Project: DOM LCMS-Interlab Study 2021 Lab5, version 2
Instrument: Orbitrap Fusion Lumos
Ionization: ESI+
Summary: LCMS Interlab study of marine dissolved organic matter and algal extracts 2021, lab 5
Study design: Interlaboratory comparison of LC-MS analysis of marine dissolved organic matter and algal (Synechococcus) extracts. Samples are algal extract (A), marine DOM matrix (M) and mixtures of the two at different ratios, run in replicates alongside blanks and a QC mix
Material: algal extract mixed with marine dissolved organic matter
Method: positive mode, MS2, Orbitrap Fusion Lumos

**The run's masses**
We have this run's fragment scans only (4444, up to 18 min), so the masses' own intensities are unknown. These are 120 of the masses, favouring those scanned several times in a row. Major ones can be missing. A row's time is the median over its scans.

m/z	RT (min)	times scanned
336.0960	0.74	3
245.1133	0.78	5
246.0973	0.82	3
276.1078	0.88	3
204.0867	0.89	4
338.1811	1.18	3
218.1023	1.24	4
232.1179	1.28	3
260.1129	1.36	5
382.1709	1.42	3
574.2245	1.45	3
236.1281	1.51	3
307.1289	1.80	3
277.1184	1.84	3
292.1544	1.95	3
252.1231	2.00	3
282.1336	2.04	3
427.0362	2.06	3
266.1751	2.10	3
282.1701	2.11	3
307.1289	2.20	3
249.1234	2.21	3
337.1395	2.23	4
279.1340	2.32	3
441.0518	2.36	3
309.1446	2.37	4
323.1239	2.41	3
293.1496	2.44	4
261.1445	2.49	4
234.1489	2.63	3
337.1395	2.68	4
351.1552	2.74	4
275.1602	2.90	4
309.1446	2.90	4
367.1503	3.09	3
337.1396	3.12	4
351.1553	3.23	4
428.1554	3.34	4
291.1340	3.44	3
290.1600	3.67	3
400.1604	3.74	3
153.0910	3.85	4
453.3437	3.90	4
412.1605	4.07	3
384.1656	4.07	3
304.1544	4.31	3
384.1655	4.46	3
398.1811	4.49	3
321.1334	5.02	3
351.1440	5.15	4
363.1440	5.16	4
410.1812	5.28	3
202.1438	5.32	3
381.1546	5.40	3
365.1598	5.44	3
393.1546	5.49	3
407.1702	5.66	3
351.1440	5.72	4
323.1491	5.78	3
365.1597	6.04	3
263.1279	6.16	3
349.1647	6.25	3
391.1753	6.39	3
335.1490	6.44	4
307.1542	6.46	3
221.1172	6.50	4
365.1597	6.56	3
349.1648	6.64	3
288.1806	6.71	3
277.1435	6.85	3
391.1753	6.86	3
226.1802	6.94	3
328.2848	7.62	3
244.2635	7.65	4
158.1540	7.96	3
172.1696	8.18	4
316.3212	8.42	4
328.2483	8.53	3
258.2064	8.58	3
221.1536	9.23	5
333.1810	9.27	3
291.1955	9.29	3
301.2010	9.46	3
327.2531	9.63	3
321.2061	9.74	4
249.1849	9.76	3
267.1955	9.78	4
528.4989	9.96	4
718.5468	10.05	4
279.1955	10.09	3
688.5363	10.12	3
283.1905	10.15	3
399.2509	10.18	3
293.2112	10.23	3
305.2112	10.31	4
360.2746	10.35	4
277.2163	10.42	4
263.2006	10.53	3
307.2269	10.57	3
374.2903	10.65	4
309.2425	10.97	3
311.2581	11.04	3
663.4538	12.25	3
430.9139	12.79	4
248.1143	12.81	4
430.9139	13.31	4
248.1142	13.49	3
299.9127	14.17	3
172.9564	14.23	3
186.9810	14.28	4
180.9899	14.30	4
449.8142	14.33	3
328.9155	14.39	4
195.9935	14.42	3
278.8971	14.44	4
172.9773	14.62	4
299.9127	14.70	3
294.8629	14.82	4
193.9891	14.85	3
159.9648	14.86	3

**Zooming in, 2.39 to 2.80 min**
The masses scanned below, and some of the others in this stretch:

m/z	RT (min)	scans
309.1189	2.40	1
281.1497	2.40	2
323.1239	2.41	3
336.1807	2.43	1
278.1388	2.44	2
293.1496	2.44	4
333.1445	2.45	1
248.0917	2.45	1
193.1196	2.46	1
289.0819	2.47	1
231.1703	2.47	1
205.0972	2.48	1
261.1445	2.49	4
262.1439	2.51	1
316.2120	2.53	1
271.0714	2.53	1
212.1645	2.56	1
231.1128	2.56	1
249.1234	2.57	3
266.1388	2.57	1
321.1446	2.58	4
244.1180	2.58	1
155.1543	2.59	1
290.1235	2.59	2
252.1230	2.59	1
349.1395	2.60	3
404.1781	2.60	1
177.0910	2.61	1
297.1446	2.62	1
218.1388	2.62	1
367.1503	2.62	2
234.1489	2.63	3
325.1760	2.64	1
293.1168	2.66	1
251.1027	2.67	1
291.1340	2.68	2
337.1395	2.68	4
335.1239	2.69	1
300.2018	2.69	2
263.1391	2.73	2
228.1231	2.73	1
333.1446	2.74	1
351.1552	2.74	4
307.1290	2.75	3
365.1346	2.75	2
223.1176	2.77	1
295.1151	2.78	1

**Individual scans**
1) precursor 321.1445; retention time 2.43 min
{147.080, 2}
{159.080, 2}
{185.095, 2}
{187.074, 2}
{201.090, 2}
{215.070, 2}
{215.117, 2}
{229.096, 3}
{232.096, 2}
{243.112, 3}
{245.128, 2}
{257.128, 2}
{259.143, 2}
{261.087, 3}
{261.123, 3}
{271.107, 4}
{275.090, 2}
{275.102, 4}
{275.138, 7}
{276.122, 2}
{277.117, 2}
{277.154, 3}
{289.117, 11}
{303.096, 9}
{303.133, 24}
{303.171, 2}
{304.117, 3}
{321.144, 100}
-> Ion formula C16H21N2O5+; adduct and structure open.
Annotated peaks:
147.080 C10H11O+ loss of C6H10N2O4
159.080 C11H11O+ loss of C5H10N2O4
185.095 C13H13O+ loss of C3H8N2O4
187.074 C12H11O2+ loss of C4H10N2O3
201.090 C13H13O2+ loss of C3H8N2O3
215.070 C13H11O3+ loss of C3H10N2O2
215.117 C13H15N2O+ loss of C3H6O4
229.096 C13H13N2O2+ loss of C3H8O3
232.096 C13H14NO3+ loss of C3H7NO2
243.112 C14H15N2O2+ loss of C2H6O3
245.128 C14H17N2O2+ loss of C2H4O3
257.128 C15H17N2O2+ loss of CH2O2 + H2O
259.143 C15H19N2O2+ loss of CH2O3
261.087 C13H13N2O4+ loss of C3H8O
261.123 C14H17N2O3+ loss of C2H4O2
271.107 C15H15N2O3+
275.102 C14H15N2O4+ loss of C2H6O
275.138 C15H19N2O3+ loss of CH2O2
276.122 C15H18NO4+ loss of CH3NO
277.117 C14H17N2O4+ loss of C2H4O
277.154 C15H21N2O3+ loss of CO2
289.117 C15H17N2O4+ loss of CH4O
303.133 C16H19N2O4+ loss of H2O
304.117 C16H18NO5+ loss of NH3
321.144 precursor

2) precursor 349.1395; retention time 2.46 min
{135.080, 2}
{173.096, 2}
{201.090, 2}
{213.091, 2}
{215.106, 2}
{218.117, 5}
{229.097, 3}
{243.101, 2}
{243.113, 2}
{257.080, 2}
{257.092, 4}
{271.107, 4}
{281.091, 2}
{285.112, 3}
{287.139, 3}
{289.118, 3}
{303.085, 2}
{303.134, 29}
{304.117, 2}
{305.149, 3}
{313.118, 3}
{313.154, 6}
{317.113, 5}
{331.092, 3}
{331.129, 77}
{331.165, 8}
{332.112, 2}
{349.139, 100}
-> C17H21N2O6+; most likely C17H20N2O6 as [M+H]+. No structure assigned.
Annotated peaks:
218.117 C13H16NO2+ loss of C4H5NO4
229.097 C13H13N2O2+ loss of C4H8O4
257.092 C14H13N2O3+ loss of C3H8O3
271.107 C15H15N2O3+ loss of C2H6O3
289.118 C15H17N2O4+ loss of C2H4O2
303.134 C16H19N2O4+ loss of CH2O2
317.113 C16H17N2O5+ loss of CH4O
331.129 C17H19N2O5+ loss of H2O
349.139 precursor

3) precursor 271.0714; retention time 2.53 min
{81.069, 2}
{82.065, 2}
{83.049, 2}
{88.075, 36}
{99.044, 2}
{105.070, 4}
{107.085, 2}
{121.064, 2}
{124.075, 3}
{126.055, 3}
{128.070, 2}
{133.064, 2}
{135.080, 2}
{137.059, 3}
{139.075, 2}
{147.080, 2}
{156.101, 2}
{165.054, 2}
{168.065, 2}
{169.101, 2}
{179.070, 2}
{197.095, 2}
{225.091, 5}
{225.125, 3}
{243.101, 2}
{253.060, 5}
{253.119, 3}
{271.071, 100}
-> The ion is best explained as C14H11N2O4+.
Annotated peaks:
253.060 C14H9N2O3+ loss of H2O
271.071 precursor

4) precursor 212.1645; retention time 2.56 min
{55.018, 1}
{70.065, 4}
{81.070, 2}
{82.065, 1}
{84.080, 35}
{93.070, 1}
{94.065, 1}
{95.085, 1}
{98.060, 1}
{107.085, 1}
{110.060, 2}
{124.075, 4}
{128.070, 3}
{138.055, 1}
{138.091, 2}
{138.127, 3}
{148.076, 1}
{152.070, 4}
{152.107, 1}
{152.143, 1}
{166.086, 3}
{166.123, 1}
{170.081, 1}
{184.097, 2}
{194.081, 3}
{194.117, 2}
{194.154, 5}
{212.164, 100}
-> Ion formula C12H22NO2+; adduct and structure open.
Annotated peaks:
70.065 C4H8N+ loss of C8H14O2
81.070 C6H9+ loss of C6H13NO2
84.080 C5H10N+ loss of C7H12O2
110.060 C6H8NO+ loss of C6H14O
124.075 C7H10NO+ loss of C5H12O
128.070 C6H10NO2+ loss of C6H12
138.091 C8H12NO+ loss of C4H10O
138.127 C9H16N+ loss of C3H6O2
194.154 C12H20NO+ loss of H2O
212.164 precursor

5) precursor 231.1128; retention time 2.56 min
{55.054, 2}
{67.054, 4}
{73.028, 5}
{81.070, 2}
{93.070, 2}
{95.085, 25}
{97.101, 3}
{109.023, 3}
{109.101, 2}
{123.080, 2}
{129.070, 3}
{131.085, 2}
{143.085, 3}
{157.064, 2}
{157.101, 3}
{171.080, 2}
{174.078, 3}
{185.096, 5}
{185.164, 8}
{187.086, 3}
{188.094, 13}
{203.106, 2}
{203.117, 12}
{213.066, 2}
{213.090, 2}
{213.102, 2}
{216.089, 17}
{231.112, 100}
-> Ion formula C13H15N2O2+; adduct and structure open.
Annotated peaks:
55.054 C4H7+ loss of C9H8N2O2
67.054 C5H7+ loss of C8H8N2O2
73.028 C3H5O2+ loss of C10H10N2
81.070 C6H9+ loss of C7H6N2O2
93.070 C7H9+ loss of C6H6N2O2
95.085 C7H11+ loss of C6H4N2O2
123.080 C8H11O+ loss of C5H4N2O
129.070 C10H9+ loss of C3H6N2O2
131.085 C10H11+ loss of C3H4N2O2
143.085 C11H11+ loss of C2H4N2O2
157.064 C11H9O+ loss of C2H6N2O
157.101 C12H13+ loss of CH2N2O2
171.080 C12H11O+ loss of CH4N2O
174.078 C10H10N2O+•
187.086 C11H11N2O+ loss of C2H4O
188.094 C11H12N2O+•
203.117 C12H15N2O+ loss of CO
213.102 C13H13N2O+ loss of H2O
216.089 C12H12N2O2+•
231.112 precursor

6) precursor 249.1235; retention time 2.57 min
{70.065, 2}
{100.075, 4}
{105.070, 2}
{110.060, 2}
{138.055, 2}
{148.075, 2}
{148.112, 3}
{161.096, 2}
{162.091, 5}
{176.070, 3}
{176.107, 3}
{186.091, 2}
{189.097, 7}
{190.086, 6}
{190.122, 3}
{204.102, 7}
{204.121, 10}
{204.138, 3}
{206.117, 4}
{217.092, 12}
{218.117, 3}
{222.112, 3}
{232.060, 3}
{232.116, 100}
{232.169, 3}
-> Ion formula probably C13H17N2O3+. Much of the strong signal is not assigned to this ion.

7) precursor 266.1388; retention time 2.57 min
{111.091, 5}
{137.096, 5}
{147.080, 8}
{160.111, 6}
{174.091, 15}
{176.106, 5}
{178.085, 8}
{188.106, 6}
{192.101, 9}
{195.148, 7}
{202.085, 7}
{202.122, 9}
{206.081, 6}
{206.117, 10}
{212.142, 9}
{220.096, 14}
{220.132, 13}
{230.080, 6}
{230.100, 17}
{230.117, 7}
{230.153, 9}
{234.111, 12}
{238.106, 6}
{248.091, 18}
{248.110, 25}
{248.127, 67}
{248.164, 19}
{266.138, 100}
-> Ion formula C14H20NO4+; adduct and structure open.
Annotated peaks:
137.096 C9H13O+ loss of C5H7NO3
147.080 C10H11O+ loss of C4H9NO3
160.111 C11H14N+ loss of C3H6O4
174.091 C11H12NO+ loss of C3H8O3
176.106 C11H14NO+ loss of C3H6O3
178.085 C10H12NO2+ loss of C4H8O2
188.106 C12H14NO+ loss of C2H6O3
192.101 C11H14NO2+ loss of C3H6O2
202.085 C12H12NO2+
202.122 C13H16NO+ loss of CH2O2 + H2O
206.081 C11H12NO3+ loss of C3H8O
206.117 C12H16NO2+ loss of C2H4O2
220.096 C12H14NO3+ loss of C2H6O
220.132 C13H18NO2+ loss of CH2O2
230.117 C14H16NO2+ loss of 2 H2O
234.111 C13H16NO3+ loss of CH4O
238.106 C12H16NO4+ loss of C2H4
248.127 C14H18NO3+ loss of H2O
266.138 precursor

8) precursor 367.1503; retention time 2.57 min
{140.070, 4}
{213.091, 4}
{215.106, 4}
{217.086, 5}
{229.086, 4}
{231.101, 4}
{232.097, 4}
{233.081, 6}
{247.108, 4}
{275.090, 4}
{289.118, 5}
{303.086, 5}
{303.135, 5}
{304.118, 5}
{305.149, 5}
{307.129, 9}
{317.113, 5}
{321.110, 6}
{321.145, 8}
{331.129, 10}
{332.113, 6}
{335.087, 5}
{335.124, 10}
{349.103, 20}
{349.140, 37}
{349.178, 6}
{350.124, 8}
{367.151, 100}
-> Ion formula probably C17H23N2O7+.
Annotated peaks:
140.070 C7H10NO2+
213.091 C14H13O2+ loss of C3H10N2O5
215.106 C14H15O2+ loss of C3H8N2O5
217.086 C13H13O3+ loss of C4H10N2O4
229.086 C14H13O3+ loss of C3H10N2O4
231.101 C14H15O3+ loss of C3H8N2O4
232.097 C13H14NO3+ loss of C4H9NO4
233.081 C13H13O4+ loss of C4H10N2O3
275.090 C15H15O5+ loss of C2H8N2O2
289.118 C15H17N2O4+ loss of C2H6O3
303.086 C16H15O6+
304.118 C16H18NO5+ loss of CH5NO2
305.149 C16H21N2O4+ loss of CH2O3
307.129 C15H19N2O5+ loss of C2H4O2
317.113 C16H17N2O5+
331.129 C17H19N2O5+ loss of 2 H2O
332.113 C17H18NO6+ loss of H2O + NH3
335.124 C16H19N2O6+ loss of CH4O
349.140 C17H21N2O6+ loss of H2O
367.151 precursor

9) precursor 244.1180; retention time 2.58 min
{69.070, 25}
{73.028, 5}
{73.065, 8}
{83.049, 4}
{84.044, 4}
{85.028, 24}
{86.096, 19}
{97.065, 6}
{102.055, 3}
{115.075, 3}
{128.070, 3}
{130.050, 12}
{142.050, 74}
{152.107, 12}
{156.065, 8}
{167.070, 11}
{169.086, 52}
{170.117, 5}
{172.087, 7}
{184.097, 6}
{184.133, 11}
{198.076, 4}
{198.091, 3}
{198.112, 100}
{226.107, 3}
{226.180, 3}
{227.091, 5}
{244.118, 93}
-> C11H18NO5+; most likely C11H17NO5 as [M+H]+. No structure assigned. Likely class: Carboxylic acids and derivatives.
Annotated peaks:
69.070 C5H9+ loss of C6H9NO5
73.028 C3H5O2+ loss of C8H13NO3
73.065 C4H9O+ loss of C7H9NO4
84.044 C4H6NO+ loss of C7H12O4
85.028 C4H5O2+ loss of C7H13NO3
86.096 C5H12N+ loss of C6H6O5
97.065 C6H9O+ loss of C5H9NO4
130.050 C5H8NO3+ loss of C6H10O2
142.050 C6H8NO3+ loss of C5H10O2
152.107 C9H14NO+ loss of C2H4O4
156.065 C7H10NO3+ loss of C4H8O2
167.070 C9H11O3+ loss of C2H7NO2
169.086 C9H13O3+ loss of C2H5NO2
170.117 C9H16NO2+ loss of C2H2O3
184.097 C9H14NO3+ loss of C2H4O2
198.112 C10H16NO3+ loss of CH2O2
227.091 C11H15O5+ loss of NH3
244.118 precursor
Ranked candidates for C11H17NO5 [M+H]+:
CC(C)CC(C(=O)O)N1CC(C(=O)O)CC1=O (37%)
CCC(C)C(C(=O)O)N1CC(C(=O)O)CC1=O (5%)
other (58%)

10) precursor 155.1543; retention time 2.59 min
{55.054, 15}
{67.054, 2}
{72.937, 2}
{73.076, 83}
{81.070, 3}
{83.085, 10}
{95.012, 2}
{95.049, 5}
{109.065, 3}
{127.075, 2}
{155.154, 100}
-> Ion formula C9H19N2+; adduct and structure open. Likely class: Organonitrogen compounds.
Annotated peaks:
55.054 C4H7+ loss of C5H12N2
73.076 C3H9N2+ loss of C6H10
83.085 C6H11+ loss of C3H8N2
155.154 precursor

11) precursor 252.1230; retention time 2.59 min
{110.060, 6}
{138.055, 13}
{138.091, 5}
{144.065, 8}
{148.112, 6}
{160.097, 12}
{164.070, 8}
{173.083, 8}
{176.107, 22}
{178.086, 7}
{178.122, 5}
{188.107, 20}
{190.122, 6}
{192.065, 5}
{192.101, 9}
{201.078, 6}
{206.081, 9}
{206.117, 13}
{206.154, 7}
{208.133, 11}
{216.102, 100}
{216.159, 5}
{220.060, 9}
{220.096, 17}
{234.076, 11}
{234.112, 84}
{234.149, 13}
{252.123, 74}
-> Ion formula C13H18NO4+; adduct and structure open.
Annotated peaks:
110.060 C6H8NO+ loss of C7H10O3
138.055 C7H8NO2+ loss of C6H10O2
138.091 C8H12NO+ loss of C5H6O3
144.065 C6H10NO3+ loss of C7H8O
148.112 C10H14N+ loss of C3H4O4
160.097 C7H14NO3+ loss of C6H4O
164.070 C9H10NO2+ loss of C4H8O2
176.107 C11H14NO+ loss of C2H4O3
178.086 C10H12NO2+ loss of C3H6O2
178.122 C11H16NO+ loss of C2H2O3
188.107 C12H14NO+ loss of CH2O2 + H2O
190.122 C12H16NO+ loss of CH2O3
192.065 C10H10NO3+ loss of C3H8O
192.101 C11H14NO2+ loss of C2H4O2
206.081 C11H12NO3+ loss of C2H6O
206.117 C12H16NO2+ loss of CH2O2
208.133 C12H18NO2+ loss of CO2
216.102 C13H14NO2+ loss of 2 H2O
220.096 C12H14NO3+ loss of CH4O
234.112 C13H16NO3+ loss of H2O
252.123 precursor

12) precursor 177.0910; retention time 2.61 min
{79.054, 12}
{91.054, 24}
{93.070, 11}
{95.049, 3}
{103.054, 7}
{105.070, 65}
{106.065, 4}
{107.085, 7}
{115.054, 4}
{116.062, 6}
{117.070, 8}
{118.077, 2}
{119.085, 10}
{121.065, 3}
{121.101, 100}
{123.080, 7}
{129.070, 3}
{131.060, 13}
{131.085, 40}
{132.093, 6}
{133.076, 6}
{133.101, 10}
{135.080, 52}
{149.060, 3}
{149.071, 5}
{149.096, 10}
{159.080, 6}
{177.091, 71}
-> Ion formula C11H13O2+; adduct and structure open. Possibly formed in the source.
Annotated peaks:
79.054 C6H7+ loss of C5H6O2
91.054 C7H7+ loss of C4H6O2
93.070 C7H9+ loss of C4H4O2
103.054 C8H7+ loss of C3H6O2
105.070 C8H9+ loss of C3H4O2
107.085 C8H11+ loss of C3H2O2
117.070 C9H9+ loss of C2H4O2
119.085 C9H11+ loss of C2H2O2
121.101 C9H13+ loss of C2O2
123.080 C8H11O+ loss of C3H2O
131.085 C10H11+ loss of CH2O2
133.101 C10H13+ loss of CO2
135.080 C9H11O+ loss of C2H2O
149.096 C10H13O+ loss of CO
159.080 C11H11O+ loss of H2O
177.091 precursor

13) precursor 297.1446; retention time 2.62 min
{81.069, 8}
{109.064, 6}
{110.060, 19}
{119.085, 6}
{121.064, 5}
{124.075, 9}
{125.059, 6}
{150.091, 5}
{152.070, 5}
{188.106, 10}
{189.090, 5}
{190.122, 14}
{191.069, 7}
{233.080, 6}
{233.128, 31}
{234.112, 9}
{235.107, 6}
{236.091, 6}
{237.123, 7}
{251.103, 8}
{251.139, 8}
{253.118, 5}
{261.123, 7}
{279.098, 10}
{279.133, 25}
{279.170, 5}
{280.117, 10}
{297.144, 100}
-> Ion formula C14H21N2O5+; adduct and structure open.
Annotated peaks:
81.069 C6H9+
109.064 C7H9O+ loss of C7H12N2O4
110.060 C6H8NO+ loss of C8H13NO4
119.085 C9H11+ loss of C5H10N2O5
121.064 C8H9O+ loss of C6H12N2O4
124.075 C7H10NO+ loss of C7H11NO4
125.059 C7H9O2+ loss of C7H12N2O3
150.091 C9H12NO+ loss of C5H9NO4
152.070 C8H10NO2+ loss of C6H11NO3
188.106 C12H14NO+ loss of C2H7NO4
189.090 C12H13O2+ loss of C2H8N2O3
190.122 C12H16NO+ loss of C2H5NO4
191.069 C11H11O3+ loss of C3H10N2O2
233.080 C13H13O4+
233.128 C13H17N2O2+ loss of CH2O2 + H2O
234.112 C13H16NO3+ loss of CH5NO2
235.107 C12H15N2O3+ loss of C2H6O2
236.091 C12H14NO4+ loss of C2H7NO
237.123 C12H17N2O3+ loss of C2H4O2
251.103 C12H15N2O4+ loss of C2H6O
251.139 C13H19N2O3+ loss of CH2O2
253.118 C12H17N2O4+ loss of C2H4O
261.123 C14H17N2O3+ loss of 2 H2O
279.133 C14H19N2O4+ loss of H2O
280.117 C14H18NO5+ loss of NH3
297.144 precursor

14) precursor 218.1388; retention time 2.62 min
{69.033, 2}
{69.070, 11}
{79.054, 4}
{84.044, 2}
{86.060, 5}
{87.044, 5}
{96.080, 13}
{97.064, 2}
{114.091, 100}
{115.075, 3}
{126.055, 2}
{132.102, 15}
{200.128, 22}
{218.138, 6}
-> Ion formula C10H20NO4+; adduct and structure open.
Annotated peaks:
69.070 C5H9+ loss of C5H11NO4
86.060 C4H8NO+ loss of C6H12O3
87.044 C4H7O2+ loss of C6H13NO2
96.080 C6H10N+ loss of C4H10O4
114.091 C6H12NO+ loss of C4H8O3
132.102 C6H14NO2+ loss of C4H6O2
200.128 C10H18NO3+ loss of H2O
218.138 precursor

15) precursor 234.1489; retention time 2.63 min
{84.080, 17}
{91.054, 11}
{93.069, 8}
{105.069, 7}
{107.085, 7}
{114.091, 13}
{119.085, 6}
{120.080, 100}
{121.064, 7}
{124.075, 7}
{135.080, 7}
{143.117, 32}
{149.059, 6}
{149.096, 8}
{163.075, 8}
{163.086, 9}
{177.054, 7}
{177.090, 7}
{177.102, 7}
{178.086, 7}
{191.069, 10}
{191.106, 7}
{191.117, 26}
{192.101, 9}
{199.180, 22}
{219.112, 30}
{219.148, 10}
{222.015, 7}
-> Ion formula C14H20NO2+; adduct and structure open.
Annotated peaks:
84.080 C5H10N+ loss of C9H10O2
91.054 C7H7+ loss of C7H13NO2
93.069 C7H9+ loss of C7H11NO2
105.069 C8H9+ loss of C6H11NO2
107.085 C8H11+ loss of C6H9NO2
114.091 C6H12NO+ loss of C8H8O
119.085 C9H11+ loss of C5H9NO2
120.080 C8H10N+ loss of C6H10O2
121.064 C8H9O+ loss of C6H11NO
124.075 C7H10NO+ loss of C7H10O
135.080 C9H11O+ loss of C5H9NO
149.059 C9H9O2+ loss of C5H11N
149.096 C10H13O+ loss of C4H7NO
163.075 C10H11O2+ loss of C4H9N
177.090 C11H13O2+ loss of C3H7N
178.086 C10H12NO2+ loss of C4H8
191.106 C12H15O2+ loss of C2H5N
192.101 C11H14NO2+ loss of C3H6

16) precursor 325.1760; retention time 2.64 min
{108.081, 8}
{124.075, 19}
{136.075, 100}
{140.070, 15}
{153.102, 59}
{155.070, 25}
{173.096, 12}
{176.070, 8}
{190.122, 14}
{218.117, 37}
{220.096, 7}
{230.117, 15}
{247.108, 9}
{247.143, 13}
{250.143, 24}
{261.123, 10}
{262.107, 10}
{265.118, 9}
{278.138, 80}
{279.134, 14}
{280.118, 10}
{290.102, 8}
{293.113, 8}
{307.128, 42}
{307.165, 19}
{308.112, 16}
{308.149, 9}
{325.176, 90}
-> Ion formula C16H25N2O5+; adduct and structure open.
Annotated peaks:
108.081 C7H10N+
124.075 C7H10NO+
136.075 C8H10NO+ loss of C8H15NO4
140.070 C7H10NO2+ loss of C9H15NO3
153.102 C8H13N2O+ loss of C8H12O4
155.070 C8H11O3+ loss of C8H14N2O2
173.096 C12H13O+ loss of C4H12N2O4
176.070 C10H10NO2+ loss of C6H15NO3
190.122 C12H16NO+ loss of C4H9NO4
218.117 C13H16NO2+ loss of C3H9NO3
220.096 C12H14NO3+ loss of C4H11NO2
230.117 C14H16NO2+
247.108 C13H15N2O3+
247.143 C14H19N2O2+ loss of C2H6O3
250.143 C14H20NO3+ loss of C2H5NO2
261.123 C14H17N2O3+
262.107 C14H16NO4+
265.118 C13H17N2O4+ loss of C3H8O
278.138 C15H20NO4+ loss of CH5NO
279.134 C14H19N2O4+ loss of C2H6O
280.118 C14H18NO5+ loss of C2H7N
307.165 C16H23N2O4+ loss of H2O
308.149 C16H22NO5+ loss of NH3
325.176 precursor

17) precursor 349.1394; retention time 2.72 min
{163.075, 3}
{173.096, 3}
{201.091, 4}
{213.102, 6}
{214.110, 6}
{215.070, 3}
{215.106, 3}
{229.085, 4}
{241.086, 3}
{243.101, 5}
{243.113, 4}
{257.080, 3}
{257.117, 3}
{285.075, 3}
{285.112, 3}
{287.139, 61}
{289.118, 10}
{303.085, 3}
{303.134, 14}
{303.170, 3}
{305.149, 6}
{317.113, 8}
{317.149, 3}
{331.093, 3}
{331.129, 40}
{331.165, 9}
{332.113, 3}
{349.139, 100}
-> Ion formula C17H21N2O6+; adduct and structure open.
Annotated peaks:
163.075 C10H11O2+ loss of C7H10N2O4
173.096 C12H13O+ loss of C5H8N2O5
201.091 C13H13O2+ loss of C4H8N2O4
213.102 C13H13N2O+ loss of C4H8O5
215.070 C13H11O3+ loss of C4H10N2O3
215.106 C14H15O2+ loss of C3H6N2O4
229.085 C14H13O3+ loss of C3H8N2O3
241.086 C15H13O3+ loss of C2H8N2O3
243.101 C15H15O3+ loss of C2H6N2O3
243.113 C14H15N2O2+ loss of C3H6O4
257.080 C15H13O4+ loss of C2H8N2O2
257.117 C16H17O3+ loss of CH4N2O3
285.075 C16H13O5+
287.139 C16H19N2O3+ loss of CH2O3
289.118 C15H17N2O4+ loss of C2H4O2
303.085 C16H15O6+ loss of CH6N2
303.134 C16H19N2O4+ loss of CH2O2
305.149 C16H21N2O4+ loss of CO2
317.113 C16H17N2O5+ loss of CH4O
331.129 C17H19N2O5+ loss of H2O
332.113 C17H18NO6+ loss of NH3
349.139 precursor

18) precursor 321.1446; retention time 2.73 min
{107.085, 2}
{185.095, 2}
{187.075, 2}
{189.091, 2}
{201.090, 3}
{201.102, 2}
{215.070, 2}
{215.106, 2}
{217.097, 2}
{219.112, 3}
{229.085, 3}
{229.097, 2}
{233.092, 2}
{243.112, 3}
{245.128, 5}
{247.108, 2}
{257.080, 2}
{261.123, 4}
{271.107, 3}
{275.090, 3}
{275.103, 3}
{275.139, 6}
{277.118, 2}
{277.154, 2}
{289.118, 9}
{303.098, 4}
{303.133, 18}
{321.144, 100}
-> Ion formula C16H21N2O5+; adduct and structure open.
Annotated peaks:
107.085 C8H11+
185.095 C13H13O+ loss of C3H8N2O4
187.075 C12H11O2+ loss of C4H10N2O3
189.091 C12H13O2+ loss of C4H8N2O3
201.090 C13H13O2+ loss of C3H8N2O3
201.102 C12H13N2O+ loss of C4H8O4
215.070 C13H11O3+ loss of C3H10N2O2
215.106 C14H15O2+ loss of C2H6N2O3
217.097 C12H13N2O2+ loss of C4H8O3
219.112 C12H15N2O2+ loss of C4H6O3
229.085 C14H13O3+ loss of C2H8N2O2
229.097 C13H13N2O2+ loss of C3H8O3
233.092 C12H13N2O3+ loss of C4H8O2
243.112 C14H15N2O2+ loss of C2H6O3
245.128 C14H17N2O2+ loss of C2H4O3
247.108 C13H15N2O3+ loss of C3H6O2
257.080 C15H13O4+
261.123 C14H17N2O3+ loss of C2H4O2
271.107 C15H15N2O3+
275.090 C15H15O5+ loss of CH6N2
275.103 C14H15N2O4+ loss of C2H6O
275.139 C15H19N2O3+ loss of CH2O2
277.118 C14H17N2O4+ loss of C2H4O
277.154 C15H21N2O3+ loss of CO2
289.118 C15H17N2O4+ loss of CH4O
303.133 C16H19N2O4+ loss of H2O
321.144 precursor

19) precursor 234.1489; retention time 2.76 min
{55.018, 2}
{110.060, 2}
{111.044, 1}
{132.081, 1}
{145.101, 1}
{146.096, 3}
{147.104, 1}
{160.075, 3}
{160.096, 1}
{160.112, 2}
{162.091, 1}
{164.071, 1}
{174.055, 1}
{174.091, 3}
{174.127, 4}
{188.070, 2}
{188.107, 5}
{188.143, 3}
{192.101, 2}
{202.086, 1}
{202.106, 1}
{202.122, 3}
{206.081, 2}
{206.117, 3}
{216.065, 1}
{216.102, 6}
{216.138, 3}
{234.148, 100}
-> Ion formula C14H20NO2+; adduct and structure open.
Annotated peaks:
55.018 C3H3O+ loss of C11H17NO
110.060 C6H8NO+ loss of C8H12O
111.044 C6H7O2+ loss of C8H13N
132.081 C9H10N+ loss of C5H10O2
145.101 C11H13+ loss of C3H7NO2
146.096 C10H12N+ loss of C4H8O2
147.104 C10H13N+•
160.075 C10H10NO+ loss of C4H10O
160.112 C11H14N+ loss of C3H6O2
162.091 C10H12NO+ loss of C4H8O
164.071 C9H10NO2+ loss of C5H10
174.091 C11H12NO+ loss of C3H8O
174.127 C12H16N+ loss of C2H4O2
188.107 C12H14NO+ loss of C2H6O
188.143 C13H18N+ loss of CH2O2
192.101 C11H14NO2+ loss of C3H6
202.122 C13H16NO+ loss of CH4O
206.117 C12H16NO2+ loss of C2H4
216.138 C14H18NO+ loss of H2O
234.148 precursor

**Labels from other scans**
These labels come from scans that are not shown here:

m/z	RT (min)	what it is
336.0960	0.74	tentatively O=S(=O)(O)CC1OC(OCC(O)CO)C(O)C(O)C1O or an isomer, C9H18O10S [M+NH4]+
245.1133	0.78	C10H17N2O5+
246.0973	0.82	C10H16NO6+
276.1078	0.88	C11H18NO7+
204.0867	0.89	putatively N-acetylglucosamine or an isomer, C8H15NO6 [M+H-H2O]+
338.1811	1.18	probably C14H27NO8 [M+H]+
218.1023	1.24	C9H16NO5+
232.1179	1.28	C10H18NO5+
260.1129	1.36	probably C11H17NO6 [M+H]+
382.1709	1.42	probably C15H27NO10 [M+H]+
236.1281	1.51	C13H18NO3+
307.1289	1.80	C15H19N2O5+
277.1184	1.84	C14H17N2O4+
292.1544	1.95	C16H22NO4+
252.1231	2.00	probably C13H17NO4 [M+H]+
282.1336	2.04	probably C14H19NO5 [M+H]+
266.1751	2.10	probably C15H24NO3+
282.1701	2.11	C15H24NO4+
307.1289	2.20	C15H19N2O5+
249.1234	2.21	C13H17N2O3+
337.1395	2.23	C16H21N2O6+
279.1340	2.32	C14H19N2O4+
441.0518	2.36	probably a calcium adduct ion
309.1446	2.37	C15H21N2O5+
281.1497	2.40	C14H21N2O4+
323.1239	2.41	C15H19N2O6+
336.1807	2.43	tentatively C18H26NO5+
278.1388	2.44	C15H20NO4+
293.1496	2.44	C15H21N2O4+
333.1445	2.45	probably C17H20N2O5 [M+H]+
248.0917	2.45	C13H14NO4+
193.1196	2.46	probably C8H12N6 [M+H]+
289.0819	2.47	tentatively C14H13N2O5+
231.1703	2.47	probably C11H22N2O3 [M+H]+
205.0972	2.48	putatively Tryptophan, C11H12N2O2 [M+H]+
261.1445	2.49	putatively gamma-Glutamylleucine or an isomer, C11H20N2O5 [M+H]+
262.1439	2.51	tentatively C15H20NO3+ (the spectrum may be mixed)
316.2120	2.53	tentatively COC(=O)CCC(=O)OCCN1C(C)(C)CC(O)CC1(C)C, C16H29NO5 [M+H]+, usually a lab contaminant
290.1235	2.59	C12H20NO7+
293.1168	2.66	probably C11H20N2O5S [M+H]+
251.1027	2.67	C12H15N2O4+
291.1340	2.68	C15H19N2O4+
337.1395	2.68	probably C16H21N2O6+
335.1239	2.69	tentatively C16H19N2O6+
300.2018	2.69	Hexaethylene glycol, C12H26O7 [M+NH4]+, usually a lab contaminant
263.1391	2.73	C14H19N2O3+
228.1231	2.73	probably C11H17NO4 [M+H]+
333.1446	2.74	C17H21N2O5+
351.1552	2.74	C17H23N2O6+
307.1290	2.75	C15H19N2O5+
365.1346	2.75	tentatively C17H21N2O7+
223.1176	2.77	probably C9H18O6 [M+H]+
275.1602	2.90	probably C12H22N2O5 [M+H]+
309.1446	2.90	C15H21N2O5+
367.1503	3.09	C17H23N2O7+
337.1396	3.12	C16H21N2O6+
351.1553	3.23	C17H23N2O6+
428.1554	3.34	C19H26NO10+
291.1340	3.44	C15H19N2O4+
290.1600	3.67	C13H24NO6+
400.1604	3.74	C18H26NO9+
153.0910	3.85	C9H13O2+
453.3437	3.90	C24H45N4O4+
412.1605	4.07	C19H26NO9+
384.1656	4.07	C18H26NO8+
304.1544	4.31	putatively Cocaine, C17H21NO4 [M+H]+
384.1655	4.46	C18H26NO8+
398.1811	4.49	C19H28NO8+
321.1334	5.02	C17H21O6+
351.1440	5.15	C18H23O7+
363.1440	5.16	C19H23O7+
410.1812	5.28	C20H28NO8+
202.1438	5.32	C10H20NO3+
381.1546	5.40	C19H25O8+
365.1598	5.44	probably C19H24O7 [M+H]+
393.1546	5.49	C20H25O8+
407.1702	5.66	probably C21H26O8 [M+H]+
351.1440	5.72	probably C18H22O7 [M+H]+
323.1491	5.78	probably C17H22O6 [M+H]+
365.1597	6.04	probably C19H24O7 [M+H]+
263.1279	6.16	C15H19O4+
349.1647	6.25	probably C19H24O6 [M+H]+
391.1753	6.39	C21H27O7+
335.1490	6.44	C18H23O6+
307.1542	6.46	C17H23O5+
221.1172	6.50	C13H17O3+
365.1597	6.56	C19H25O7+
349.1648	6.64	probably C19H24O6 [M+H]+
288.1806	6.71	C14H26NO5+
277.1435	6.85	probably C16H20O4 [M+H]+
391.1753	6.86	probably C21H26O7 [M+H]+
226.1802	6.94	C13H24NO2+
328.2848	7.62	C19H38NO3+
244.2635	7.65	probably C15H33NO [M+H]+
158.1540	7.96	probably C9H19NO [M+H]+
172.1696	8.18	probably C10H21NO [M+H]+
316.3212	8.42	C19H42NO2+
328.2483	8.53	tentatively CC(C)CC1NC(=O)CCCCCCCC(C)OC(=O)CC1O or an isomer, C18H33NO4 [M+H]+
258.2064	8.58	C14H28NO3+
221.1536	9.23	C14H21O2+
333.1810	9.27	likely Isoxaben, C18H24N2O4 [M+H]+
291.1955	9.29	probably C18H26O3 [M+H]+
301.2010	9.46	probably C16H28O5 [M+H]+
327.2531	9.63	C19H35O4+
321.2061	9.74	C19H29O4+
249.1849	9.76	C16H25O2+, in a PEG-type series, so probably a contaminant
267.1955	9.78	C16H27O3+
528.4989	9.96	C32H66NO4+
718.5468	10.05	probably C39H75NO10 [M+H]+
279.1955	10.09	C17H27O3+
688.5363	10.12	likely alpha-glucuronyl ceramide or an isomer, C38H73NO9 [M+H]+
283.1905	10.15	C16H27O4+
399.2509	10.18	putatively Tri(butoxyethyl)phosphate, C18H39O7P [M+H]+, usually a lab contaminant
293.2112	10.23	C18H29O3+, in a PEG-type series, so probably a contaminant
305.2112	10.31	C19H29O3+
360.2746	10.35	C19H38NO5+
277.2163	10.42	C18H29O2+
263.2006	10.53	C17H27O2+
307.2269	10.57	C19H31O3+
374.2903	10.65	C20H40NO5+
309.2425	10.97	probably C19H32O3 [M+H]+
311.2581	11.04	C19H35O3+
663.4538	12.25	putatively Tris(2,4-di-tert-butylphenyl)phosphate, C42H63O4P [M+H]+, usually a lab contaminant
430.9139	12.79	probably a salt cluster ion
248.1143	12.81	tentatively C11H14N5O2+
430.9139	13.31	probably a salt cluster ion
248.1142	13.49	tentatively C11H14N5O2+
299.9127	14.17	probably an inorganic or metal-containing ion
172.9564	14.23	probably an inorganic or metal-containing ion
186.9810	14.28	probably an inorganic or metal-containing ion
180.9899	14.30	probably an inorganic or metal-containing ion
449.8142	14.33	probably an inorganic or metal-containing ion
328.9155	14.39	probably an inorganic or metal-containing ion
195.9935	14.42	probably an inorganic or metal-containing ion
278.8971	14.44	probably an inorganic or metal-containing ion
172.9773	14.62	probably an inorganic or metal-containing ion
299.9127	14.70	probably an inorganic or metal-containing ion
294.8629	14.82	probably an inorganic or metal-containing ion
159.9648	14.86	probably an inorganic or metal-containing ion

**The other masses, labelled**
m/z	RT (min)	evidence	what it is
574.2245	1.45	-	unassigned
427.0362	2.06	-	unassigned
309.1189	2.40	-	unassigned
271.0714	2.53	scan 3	C14H11N2O4+
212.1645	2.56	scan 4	C12H22NO2+
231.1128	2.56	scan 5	C13H15N2O2+
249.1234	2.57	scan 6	tentatively C13H17N2O3+ (the spectrum may be mixed)
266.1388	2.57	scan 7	C14H20NO4+
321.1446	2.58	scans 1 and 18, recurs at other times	C16H21N2O5+ (perhaps background, or a peak's tail)
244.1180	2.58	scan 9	probably C11H17NO5 [M+H]+
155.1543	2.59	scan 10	C9H19N2+
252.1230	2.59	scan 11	C13H18NO4+
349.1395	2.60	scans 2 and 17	probably C17H20N2O6 [M+H]+
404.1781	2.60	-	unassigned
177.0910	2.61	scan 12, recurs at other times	C11H13O2+ (perhaps background, or a peak's tail)
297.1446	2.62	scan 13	C14H21N2O5+
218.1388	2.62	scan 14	C10H20NO4+
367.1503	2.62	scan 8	tentatively C17H23N2O7+
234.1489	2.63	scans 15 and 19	C14H20NO2+
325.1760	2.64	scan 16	C16H25N2O5+
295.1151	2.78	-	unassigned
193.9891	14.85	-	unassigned